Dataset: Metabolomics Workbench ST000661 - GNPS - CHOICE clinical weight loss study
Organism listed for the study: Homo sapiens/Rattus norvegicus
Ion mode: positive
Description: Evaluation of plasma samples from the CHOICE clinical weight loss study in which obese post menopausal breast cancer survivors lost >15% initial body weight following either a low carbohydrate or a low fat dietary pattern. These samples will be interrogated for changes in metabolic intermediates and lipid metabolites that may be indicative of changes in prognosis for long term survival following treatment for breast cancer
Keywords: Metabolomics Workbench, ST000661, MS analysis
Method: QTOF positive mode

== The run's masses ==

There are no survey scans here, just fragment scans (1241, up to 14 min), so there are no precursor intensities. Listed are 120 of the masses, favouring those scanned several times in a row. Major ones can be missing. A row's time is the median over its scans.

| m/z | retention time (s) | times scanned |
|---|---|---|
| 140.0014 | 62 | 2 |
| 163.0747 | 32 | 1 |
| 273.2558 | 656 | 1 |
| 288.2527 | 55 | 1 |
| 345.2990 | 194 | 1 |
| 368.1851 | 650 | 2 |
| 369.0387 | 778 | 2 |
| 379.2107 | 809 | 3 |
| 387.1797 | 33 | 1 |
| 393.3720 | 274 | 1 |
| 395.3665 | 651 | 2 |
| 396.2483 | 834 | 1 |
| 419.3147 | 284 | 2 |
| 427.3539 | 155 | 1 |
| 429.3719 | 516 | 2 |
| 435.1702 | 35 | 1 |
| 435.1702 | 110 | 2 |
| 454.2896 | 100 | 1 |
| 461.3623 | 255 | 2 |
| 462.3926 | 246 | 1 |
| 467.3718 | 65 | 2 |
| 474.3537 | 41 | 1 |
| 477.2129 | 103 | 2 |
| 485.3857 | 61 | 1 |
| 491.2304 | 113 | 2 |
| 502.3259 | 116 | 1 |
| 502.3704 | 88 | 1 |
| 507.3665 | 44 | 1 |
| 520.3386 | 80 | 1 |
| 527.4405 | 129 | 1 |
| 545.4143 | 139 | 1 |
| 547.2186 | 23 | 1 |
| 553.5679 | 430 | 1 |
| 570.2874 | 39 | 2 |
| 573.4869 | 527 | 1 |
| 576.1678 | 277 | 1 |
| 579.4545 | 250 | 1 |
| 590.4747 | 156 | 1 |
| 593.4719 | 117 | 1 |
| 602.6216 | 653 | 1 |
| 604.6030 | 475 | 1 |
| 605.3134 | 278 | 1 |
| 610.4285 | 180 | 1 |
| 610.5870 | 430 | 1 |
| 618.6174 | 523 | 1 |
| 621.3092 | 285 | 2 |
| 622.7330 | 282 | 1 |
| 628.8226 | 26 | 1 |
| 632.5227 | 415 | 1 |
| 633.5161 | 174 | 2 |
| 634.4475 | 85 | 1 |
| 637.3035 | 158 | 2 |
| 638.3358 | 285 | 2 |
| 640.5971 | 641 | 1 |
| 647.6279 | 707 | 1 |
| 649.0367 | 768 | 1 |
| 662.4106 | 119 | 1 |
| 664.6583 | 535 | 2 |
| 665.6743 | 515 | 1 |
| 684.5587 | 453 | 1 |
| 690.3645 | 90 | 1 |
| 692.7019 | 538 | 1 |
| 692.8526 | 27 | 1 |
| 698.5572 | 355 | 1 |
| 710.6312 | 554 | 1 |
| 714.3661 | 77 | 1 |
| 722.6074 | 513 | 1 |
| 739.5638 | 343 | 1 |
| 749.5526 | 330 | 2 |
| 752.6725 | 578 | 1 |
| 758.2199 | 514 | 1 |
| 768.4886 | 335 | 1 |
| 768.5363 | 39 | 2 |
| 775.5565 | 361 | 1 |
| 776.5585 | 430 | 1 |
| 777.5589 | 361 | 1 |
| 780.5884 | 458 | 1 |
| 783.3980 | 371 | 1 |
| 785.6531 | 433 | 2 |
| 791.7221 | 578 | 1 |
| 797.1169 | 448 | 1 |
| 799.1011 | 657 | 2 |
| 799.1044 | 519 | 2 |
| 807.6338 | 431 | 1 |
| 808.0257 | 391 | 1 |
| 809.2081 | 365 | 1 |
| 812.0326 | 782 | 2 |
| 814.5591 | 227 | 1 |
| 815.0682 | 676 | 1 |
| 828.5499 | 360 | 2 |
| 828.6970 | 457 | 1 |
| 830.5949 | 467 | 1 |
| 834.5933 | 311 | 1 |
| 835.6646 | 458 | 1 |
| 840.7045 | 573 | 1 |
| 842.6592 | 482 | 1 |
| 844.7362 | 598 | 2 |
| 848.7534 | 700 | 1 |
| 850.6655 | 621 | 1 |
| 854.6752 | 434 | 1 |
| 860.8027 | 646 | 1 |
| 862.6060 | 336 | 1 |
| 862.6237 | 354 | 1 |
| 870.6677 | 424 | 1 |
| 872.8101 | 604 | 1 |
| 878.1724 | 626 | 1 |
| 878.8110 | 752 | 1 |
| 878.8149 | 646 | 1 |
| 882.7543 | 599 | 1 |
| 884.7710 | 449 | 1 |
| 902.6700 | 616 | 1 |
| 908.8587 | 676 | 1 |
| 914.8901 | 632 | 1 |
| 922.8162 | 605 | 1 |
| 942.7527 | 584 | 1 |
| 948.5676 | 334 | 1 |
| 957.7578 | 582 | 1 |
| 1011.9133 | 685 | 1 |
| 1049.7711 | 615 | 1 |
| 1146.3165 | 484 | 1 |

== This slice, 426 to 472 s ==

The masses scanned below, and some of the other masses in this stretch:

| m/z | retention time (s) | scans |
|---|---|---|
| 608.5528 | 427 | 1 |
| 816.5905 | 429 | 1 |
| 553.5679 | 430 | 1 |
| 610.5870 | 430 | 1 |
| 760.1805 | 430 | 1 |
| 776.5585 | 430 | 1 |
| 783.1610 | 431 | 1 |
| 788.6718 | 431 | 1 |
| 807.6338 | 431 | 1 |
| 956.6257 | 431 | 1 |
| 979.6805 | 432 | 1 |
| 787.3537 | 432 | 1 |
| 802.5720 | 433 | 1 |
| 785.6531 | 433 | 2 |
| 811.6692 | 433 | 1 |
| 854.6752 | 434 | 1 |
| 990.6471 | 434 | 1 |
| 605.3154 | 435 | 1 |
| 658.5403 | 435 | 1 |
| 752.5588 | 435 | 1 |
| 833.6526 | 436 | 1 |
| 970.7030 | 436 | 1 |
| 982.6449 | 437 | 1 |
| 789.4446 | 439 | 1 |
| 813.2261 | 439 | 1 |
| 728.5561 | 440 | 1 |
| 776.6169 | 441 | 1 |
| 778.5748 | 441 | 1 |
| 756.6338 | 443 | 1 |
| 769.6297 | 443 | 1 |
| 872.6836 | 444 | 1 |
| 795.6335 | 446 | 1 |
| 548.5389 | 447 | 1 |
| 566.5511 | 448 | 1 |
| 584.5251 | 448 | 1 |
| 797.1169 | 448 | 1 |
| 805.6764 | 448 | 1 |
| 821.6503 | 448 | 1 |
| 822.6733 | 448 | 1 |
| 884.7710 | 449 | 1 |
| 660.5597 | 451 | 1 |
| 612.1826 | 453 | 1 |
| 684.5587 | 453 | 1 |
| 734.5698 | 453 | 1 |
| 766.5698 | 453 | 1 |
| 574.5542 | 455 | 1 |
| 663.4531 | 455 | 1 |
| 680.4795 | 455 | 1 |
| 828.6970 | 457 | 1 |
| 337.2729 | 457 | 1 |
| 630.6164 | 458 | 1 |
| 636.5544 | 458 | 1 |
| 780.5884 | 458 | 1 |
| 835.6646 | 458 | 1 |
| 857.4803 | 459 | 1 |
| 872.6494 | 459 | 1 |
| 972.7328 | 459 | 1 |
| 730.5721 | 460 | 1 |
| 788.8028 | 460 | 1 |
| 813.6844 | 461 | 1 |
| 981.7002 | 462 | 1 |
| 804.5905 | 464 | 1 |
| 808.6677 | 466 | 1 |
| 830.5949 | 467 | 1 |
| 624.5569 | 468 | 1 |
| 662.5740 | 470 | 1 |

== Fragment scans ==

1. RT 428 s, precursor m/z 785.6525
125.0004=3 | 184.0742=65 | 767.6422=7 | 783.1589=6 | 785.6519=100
Assigned ions: 767.6422 C45H88N2O5P+, 184.0742 C5H15NO4P+, 125.0004 C2H6O4P+. sphingomyelin; SM 40:2;O2; C45H89N2O6P; [M+H]+.

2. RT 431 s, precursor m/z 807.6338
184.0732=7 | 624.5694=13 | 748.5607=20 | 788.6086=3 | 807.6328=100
Appears at about the same time as scan 1, and together they fit one molecule, C45H89N2O6P, as [M+H]+ there and [M+Na]+ here. [M+Na]+ of SM 40:2;O2, C45H89N2O6P. (p = 0.98)

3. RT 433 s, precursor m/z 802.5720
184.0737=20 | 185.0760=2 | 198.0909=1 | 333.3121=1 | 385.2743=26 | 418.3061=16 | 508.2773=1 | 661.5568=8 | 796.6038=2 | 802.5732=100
Assigned product ions: 418.3061 C22H45NO4P+, 385.2743 C25H37O3+, 184.0737 C5H15NO4P+. Ion formula C47H81NO7P+; adduct and structure open. (p = 0.99) Likely class: Glycerophospholipids.

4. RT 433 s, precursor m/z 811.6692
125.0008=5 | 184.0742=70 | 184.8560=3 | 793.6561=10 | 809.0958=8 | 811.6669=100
Fragment formulas: 793.6561 C47H90N2O5P+, 184.0742 C5H15NO4P+. SM 42:3;O2, C47H91N2O6P, [M+H]+; sphingomyelin by its class-specific fragments. Sum composition; the individual chains are not resolved.

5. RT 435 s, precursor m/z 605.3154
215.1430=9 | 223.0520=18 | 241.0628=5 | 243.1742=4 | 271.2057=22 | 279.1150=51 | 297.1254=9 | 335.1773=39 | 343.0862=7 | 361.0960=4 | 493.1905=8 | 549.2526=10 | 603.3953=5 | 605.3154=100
Assigned product ions: 335.1773 C19H28O3P+, 279.1150 C15H20O3P+, 271.2057 C19H27O+, 223.0520 C11H12O3P+. Formula C33H50O6P2, ion [M+H]+. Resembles Bis (2,4-di-tert-butylphenyl) pentaerythritol diphosphite (CC(C)(C)c1ccc(OP2OCC3(CO2)COP(Oc2ccc(C(C)(C)C)cc2C(C)(C)C)OC3)c(C(C)(C)C)c1) but not peak for peak; possibly an isomer.

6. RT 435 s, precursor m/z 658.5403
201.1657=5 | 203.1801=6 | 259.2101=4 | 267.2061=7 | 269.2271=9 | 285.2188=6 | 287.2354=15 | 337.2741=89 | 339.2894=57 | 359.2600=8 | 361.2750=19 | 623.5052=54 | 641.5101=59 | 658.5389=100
Assigned ions: 623.5052 C41H67O4+, 339.2894 C21H39O3+, 337.2741 C21H37O3+. diacylglycerol; DG 38:6; C41H68O5; [M+NH4]+.

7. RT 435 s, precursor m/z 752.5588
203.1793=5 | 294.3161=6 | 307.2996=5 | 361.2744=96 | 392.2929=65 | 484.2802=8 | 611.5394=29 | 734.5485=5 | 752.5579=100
Fragment formulas: 611.5394 C41H71O3+, 484.2802 C25H43NO6P+, 361.2744 C23H37O3+, 294.3161 C20H40N+. [M+H]+ of PE O-38:5, C43H78NO7P. (p = 0.99)

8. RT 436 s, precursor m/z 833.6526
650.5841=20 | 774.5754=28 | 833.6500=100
Comes out with scan 4, and the two masses fit one molecule, C47H91N2O6P, as [M+H]+ there and [M+Na]+ here. [M+Na]+ of SM 42:3;O2, C47H91N2O6P. (p = 0.97)

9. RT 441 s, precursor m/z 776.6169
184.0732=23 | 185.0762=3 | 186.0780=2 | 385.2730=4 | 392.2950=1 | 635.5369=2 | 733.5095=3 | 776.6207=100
Fragments: 635.5369 C36H76O6P+, 184.0732 C5H15NO4P+. phosphatidylcholine; PC 35:0; C43H86NO8P; [M+H]+. Sum composition; the individual chains are not resolved.

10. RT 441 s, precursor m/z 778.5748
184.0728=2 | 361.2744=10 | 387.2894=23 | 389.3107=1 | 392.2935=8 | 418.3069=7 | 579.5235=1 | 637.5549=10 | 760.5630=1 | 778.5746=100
Ion formula C45H81NO7P+; adduct and structure open. (p = 1.00)

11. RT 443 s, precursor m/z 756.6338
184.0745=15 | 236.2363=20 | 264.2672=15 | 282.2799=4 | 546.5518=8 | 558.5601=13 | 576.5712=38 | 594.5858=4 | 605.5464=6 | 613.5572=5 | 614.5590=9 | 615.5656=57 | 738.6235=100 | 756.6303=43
Fragments: 738.6235 C44H84NO7+, 576.5712 C38H74NO2+, 558.5601 C38H72NO+, 236.2363 C16H30N+. Likely formula C44H85NO8 ([M+H]+, ion C44H86NO8+). (p = 0.98) Likely class: Sphingolipids.

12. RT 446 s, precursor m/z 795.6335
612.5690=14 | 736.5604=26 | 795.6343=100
Likely formula C44H89N2O6P ([M+Na]+, ion C44H89N2NaO6P+). (p = 0.95) Likely class: Sphingolipids.

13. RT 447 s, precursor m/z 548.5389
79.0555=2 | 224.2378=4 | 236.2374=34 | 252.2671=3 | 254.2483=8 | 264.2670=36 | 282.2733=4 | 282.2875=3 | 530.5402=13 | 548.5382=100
Ion formula C36H70NO2+; adduct and structure open. This ion alone may not settle the call.

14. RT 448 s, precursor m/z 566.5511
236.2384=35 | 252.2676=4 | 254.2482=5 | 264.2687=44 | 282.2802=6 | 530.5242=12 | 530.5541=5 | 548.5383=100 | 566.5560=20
Fragments: 548.5383 C36H70NO2+, 282.2802 C18H36NO+, 264.2687 C18H34N+, 254.2482 C16H32NO+, 252.2676 C17H34N+, 236.2384 C16H30N+. [M+H]+ of Cer 36:1;O2, C36H71NO3 (rule-based lipid annotation). Only the total of carbons and double bonds is known.

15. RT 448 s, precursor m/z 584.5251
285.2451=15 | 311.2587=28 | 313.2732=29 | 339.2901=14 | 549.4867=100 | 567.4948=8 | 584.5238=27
Assigned ions: 549.4867 C35H65O4+, 313.2732 C19H37O3+, 311.2587 C19H35O3+. Lipid: DG 32:1 (C35H66O5, [M+NH4]+). Only the total of carbons and double bonds is known.

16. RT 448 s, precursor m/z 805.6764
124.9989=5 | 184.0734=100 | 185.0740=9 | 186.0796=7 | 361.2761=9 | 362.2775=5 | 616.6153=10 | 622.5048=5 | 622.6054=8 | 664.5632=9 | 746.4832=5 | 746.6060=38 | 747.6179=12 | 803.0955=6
Precursor loses C3H9N to 746.6060. Assigned product ions: 746.6060 C42H85NO7P+, 664.5632 C37H79NO6P+, 184.0734 C5H15NO4P+, 124.9989 C4HN2O3+. Best ion formula, uncertain: C45H94N2O7P+. (p = 0.59)

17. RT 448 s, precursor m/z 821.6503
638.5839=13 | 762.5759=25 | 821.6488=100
Assigned ions: 762.5759 C43H82NNaO6P+, 638.5839 C41H77NNaO2+. Likely formula C46H91N2O6P ([M+Na]+, ion C46H91N2NaO6P+). (p = 0.98)

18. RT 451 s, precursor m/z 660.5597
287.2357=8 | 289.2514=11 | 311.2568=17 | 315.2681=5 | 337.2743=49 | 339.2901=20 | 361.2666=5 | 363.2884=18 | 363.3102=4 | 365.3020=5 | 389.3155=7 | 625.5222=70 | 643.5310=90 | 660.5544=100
Fragment formulas: 643.5310 C41H71O5+, 625.5222 C41H69O4+. Likely formula C41H70O5 ([M+NH4]+, ion C41H74NO5+). (p = 0.97)

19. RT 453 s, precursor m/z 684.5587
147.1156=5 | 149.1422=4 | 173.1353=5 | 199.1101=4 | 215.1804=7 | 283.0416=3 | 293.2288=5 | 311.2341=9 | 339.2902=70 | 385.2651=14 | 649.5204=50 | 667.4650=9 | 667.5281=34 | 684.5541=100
Likely formula C43H70O5 ([M+NH4]+, ion C43H74NO5+). A better scan would help confirm this. (p = 0.80)

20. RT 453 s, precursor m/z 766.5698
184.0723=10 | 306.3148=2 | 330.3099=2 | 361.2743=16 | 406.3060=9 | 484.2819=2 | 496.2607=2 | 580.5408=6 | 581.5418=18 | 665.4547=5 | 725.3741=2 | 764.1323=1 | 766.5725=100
Assigned ions: 665.4547 C38H66O7P+, 484.2819 C25H43NO6P+, 361.2743 C23H37O3+. Level 3: PC O-36:5 | C44H80NO7P | [M+H]+. Sum composition; the individual chains are not resolved.

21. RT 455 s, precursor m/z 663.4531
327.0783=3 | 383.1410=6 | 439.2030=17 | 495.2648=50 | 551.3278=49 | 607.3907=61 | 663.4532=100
Neutral losses: C4H8 (butene) to 607.3907. Level 2: Tris(2,4-di-tert-butylphenyl)phosphate | C42H63O4P | [M+H]+ | CC(C)(C)c1ccc(OP(=O)(Oc2ccc(C(C)(C)C)cc2C(C)(C)C)Oc2ccc(C(C)(C)C)cc2C(C)(C)C)c(C(C)(C)C)c1 Isomers are not excluded.

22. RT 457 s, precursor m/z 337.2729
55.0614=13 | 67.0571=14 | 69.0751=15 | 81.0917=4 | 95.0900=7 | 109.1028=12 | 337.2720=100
Best ion formula, uncertain: C21H37O3+. Possibly formed in the source.

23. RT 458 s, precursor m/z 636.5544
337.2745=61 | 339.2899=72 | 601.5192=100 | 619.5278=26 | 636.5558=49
Peaks explained: 619.5278 C39H71O5+, 601.5192 C39H69O4+, 339.2899 C21H39O3+, 337.2745 C21H37O3+. Lipid: DG 18:1_18:2 (C39H70O5, [M+NH4]+). Chain lengths come from the fragments; sn-positions and double-bond positions are open.

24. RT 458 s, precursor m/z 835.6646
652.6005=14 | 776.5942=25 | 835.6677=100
[M+Na]+ of SM 42:2;O2, C47H93N2O6P. (p = 0.99)

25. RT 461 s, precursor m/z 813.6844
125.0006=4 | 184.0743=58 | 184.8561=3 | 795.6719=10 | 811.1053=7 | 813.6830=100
Elutes with scan 24, and the two masses fit one molecule, C47H93N2O6P, as [M+Na]+ there and [M+H]+ here. Assigned product ions: 795.6719 C47H92N2O5P+, 184.0743 C5H15NO4P+, 125.0006 C2H6O4P+. Fragments are those of a sphingomyelin. Mass fits SM 42:2;O2, C47H93N2O6P, as [M+H]+.

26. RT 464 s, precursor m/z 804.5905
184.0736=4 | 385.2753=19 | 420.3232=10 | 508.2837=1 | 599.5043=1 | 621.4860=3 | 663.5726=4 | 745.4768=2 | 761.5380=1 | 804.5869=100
Fragment formulas: 508.2837 C27H43NO6P+, 420.3232 C22H47NO4P+, 385.2753 C25H37O3+, 184.0736 C5H15NO4P+. Ion formula C47H83NO7P+; adduct and structure open. (p = 0.95)

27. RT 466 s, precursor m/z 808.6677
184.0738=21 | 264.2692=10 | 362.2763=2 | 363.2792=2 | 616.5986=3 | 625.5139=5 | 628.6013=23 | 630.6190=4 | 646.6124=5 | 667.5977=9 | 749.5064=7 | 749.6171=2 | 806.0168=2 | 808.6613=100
Fragments: 628.6013 C42H78NO2+, 264.2692 C18H34N+. hexosylceramide; HexCer 18:1;O2/24:2; C48H89NO8; [M+H]+. Double-bond positions are not determined.

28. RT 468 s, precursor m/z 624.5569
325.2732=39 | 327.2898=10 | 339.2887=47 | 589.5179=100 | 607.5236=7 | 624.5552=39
Assigned ions: 589.5179 C38H69O4+, 339.2887 C21H39O3+. diacylglycerol; DG 17:1_18:1; C38H70O5; [M+NH4]+.

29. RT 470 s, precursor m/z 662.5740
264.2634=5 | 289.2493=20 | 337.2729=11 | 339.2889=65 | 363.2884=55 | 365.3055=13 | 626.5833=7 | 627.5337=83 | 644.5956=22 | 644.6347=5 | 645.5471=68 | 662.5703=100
Fragment formulas: 645.5471 C41H73O5+, 627.5337 C41H71O4+, 365.3055 C23H41O3+, 363.2884 C23H39O3+, 339.2889 C21H39O3+, 337.2729 C21H37O3+. [M+NH4]+ of DG 18:1_20:3, C41H72O5 (rule-based lipid annotation). Double-bond positions are not determined.

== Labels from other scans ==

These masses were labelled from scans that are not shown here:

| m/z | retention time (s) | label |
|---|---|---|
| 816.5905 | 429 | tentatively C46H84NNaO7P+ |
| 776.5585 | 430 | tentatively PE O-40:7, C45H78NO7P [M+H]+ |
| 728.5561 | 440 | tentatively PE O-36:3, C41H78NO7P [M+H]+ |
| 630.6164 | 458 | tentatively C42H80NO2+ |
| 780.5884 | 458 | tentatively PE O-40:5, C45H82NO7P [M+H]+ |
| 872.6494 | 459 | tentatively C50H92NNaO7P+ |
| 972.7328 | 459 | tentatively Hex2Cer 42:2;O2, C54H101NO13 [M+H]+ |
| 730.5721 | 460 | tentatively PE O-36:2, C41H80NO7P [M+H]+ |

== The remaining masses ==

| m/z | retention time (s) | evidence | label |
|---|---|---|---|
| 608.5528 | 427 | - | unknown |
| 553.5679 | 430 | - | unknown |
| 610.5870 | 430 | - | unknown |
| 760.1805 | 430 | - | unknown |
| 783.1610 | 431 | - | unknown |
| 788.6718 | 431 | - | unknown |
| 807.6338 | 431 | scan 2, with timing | probably [M+Na]+ of the molecule that gives 785.6531 (SM 40:2;O2) |
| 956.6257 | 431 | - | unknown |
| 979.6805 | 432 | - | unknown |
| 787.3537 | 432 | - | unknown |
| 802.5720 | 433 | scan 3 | C47H81NO7P+ |
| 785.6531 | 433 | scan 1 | SM 40:2;O2, C45H89N2O6P [M+H]+ |
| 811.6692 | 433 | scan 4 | SM 42:3;O2, C47H91N2O6P [M+H]+ |
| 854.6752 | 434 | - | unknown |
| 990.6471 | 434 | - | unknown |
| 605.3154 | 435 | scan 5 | tentatively Bis (2,4-di-tert-butylphenyl) pentaerythritol diphosphite or an isomer, C33H50O6P2 [M+H]+, usually a lab contaminant |
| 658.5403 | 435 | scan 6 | DG 38:6, C41H68O5 [M+NH4]+ |
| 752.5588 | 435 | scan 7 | PE O-38:5, C43H78NO7P [M+H]+ |
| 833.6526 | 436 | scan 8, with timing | probably [M+Na]+ of the molecule that gives 811.6692 (SM 42:3;O2) |
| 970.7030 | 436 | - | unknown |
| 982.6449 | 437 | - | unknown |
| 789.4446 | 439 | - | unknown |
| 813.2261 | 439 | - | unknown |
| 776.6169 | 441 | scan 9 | PC 35:0, C43H86NO8P [M+H]+ |
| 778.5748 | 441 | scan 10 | C45H81NO7P+ |
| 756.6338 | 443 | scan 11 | probably C44H85NO8 [M+H]+ |
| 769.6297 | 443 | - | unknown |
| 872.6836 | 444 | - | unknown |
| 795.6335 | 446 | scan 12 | probably C44H89N2O6P [M+Na]+ |
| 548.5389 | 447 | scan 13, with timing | probably [M+H-H2O]+ of the molecule that gives 566.5511 (Cer 36:1;O2) |
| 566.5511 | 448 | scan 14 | Cer 36:1;O2, C36H71NO3 [M+H]+ |
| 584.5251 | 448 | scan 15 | DG 32:1, C35H66O5 [M+NH4]+ |
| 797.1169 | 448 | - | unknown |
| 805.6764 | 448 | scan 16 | tentatively C45H94N2O7P+ |
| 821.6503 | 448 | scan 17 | probably C46H91N2O6P [M+Na]+ |
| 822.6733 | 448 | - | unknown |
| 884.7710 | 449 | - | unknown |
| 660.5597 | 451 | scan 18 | probably C41H70O5 [M+NH4]+ |
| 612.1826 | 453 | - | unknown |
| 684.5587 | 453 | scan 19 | probably C43H70O5 [M+NH4]+ |
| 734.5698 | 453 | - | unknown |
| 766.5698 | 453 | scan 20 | PC O-36:5, C44H80NO7P [M+H]+ |
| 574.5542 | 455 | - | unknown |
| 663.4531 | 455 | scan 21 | putatively Tris(2,4-di-tert-butylphenyl)phosphate, C42H63O4P [M+H]+, usually a lab contaminant |
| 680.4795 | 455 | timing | probably [M+NH4]+ of the molecule that gives 663.4531 (putatively Tris(2,4-di-tert-butylphenyl)phosphate), usually a lab contaminant |
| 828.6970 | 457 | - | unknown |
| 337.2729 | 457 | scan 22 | tentatively C21H37O3+ |
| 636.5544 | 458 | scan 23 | DG 18:1_18:2, C39H70O5 [M+NH4]+ |
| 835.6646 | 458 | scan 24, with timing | probably [M+Na]+ of the molecule that gives 813.6844 (SM 42:2;O2) |
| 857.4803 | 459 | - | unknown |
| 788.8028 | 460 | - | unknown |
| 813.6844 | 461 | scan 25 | SM 42:2;O2, C47H93N2O6P [M+H]+ |
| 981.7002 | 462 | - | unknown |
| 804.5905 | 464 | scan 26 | C47H83NO7P+ |
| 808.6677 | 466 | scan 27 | HexCer 18:1;O2/24:2, C48H89NO8 [M+H]+ |
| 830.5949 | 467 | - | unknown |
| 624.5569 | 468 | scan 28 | DG 17:1_18:1, C38H70O5 [M+NH4]+ |
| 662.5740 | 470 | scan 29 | DG 18:1_20:3, C41H72O5 [M+NH4]+ |

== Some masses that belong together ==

- At 433 s, 2 masses probably come from one molecule, SM 40:2;O2 (C45H89N2O6P): 785.6531 [M+H]+ and 807.6338 [M+Na]+.
- At 433 s, 2 masses probably come from one molecule, SM 42:3;O2 (C47H91N2O6P): 811.6692 [M+H]+ and 833.6526 [M+Na]+.
- At 448 s, 2 masses probably come from one molecule, Cer 36:1;O2 (C36H71NO3): 566.5511 [M+H]+ and 548.5389 [M+H-H2O]+.
- At 455 s, 2 masses probably come from one molecule, putatively Tris(2,4-di-tert-butylphenyl)phosphate (C42H63O4P), usually a lab contaminant: 663.4531 [M+H]+ and 680.4795 [M+NH4]+.
- At 461 s, 2 masses probably come from one molecule, SM 42:2;O2 (C47H93N2O6P): 813.6844 [M+H]+ and 835.6646 [M+Na]+.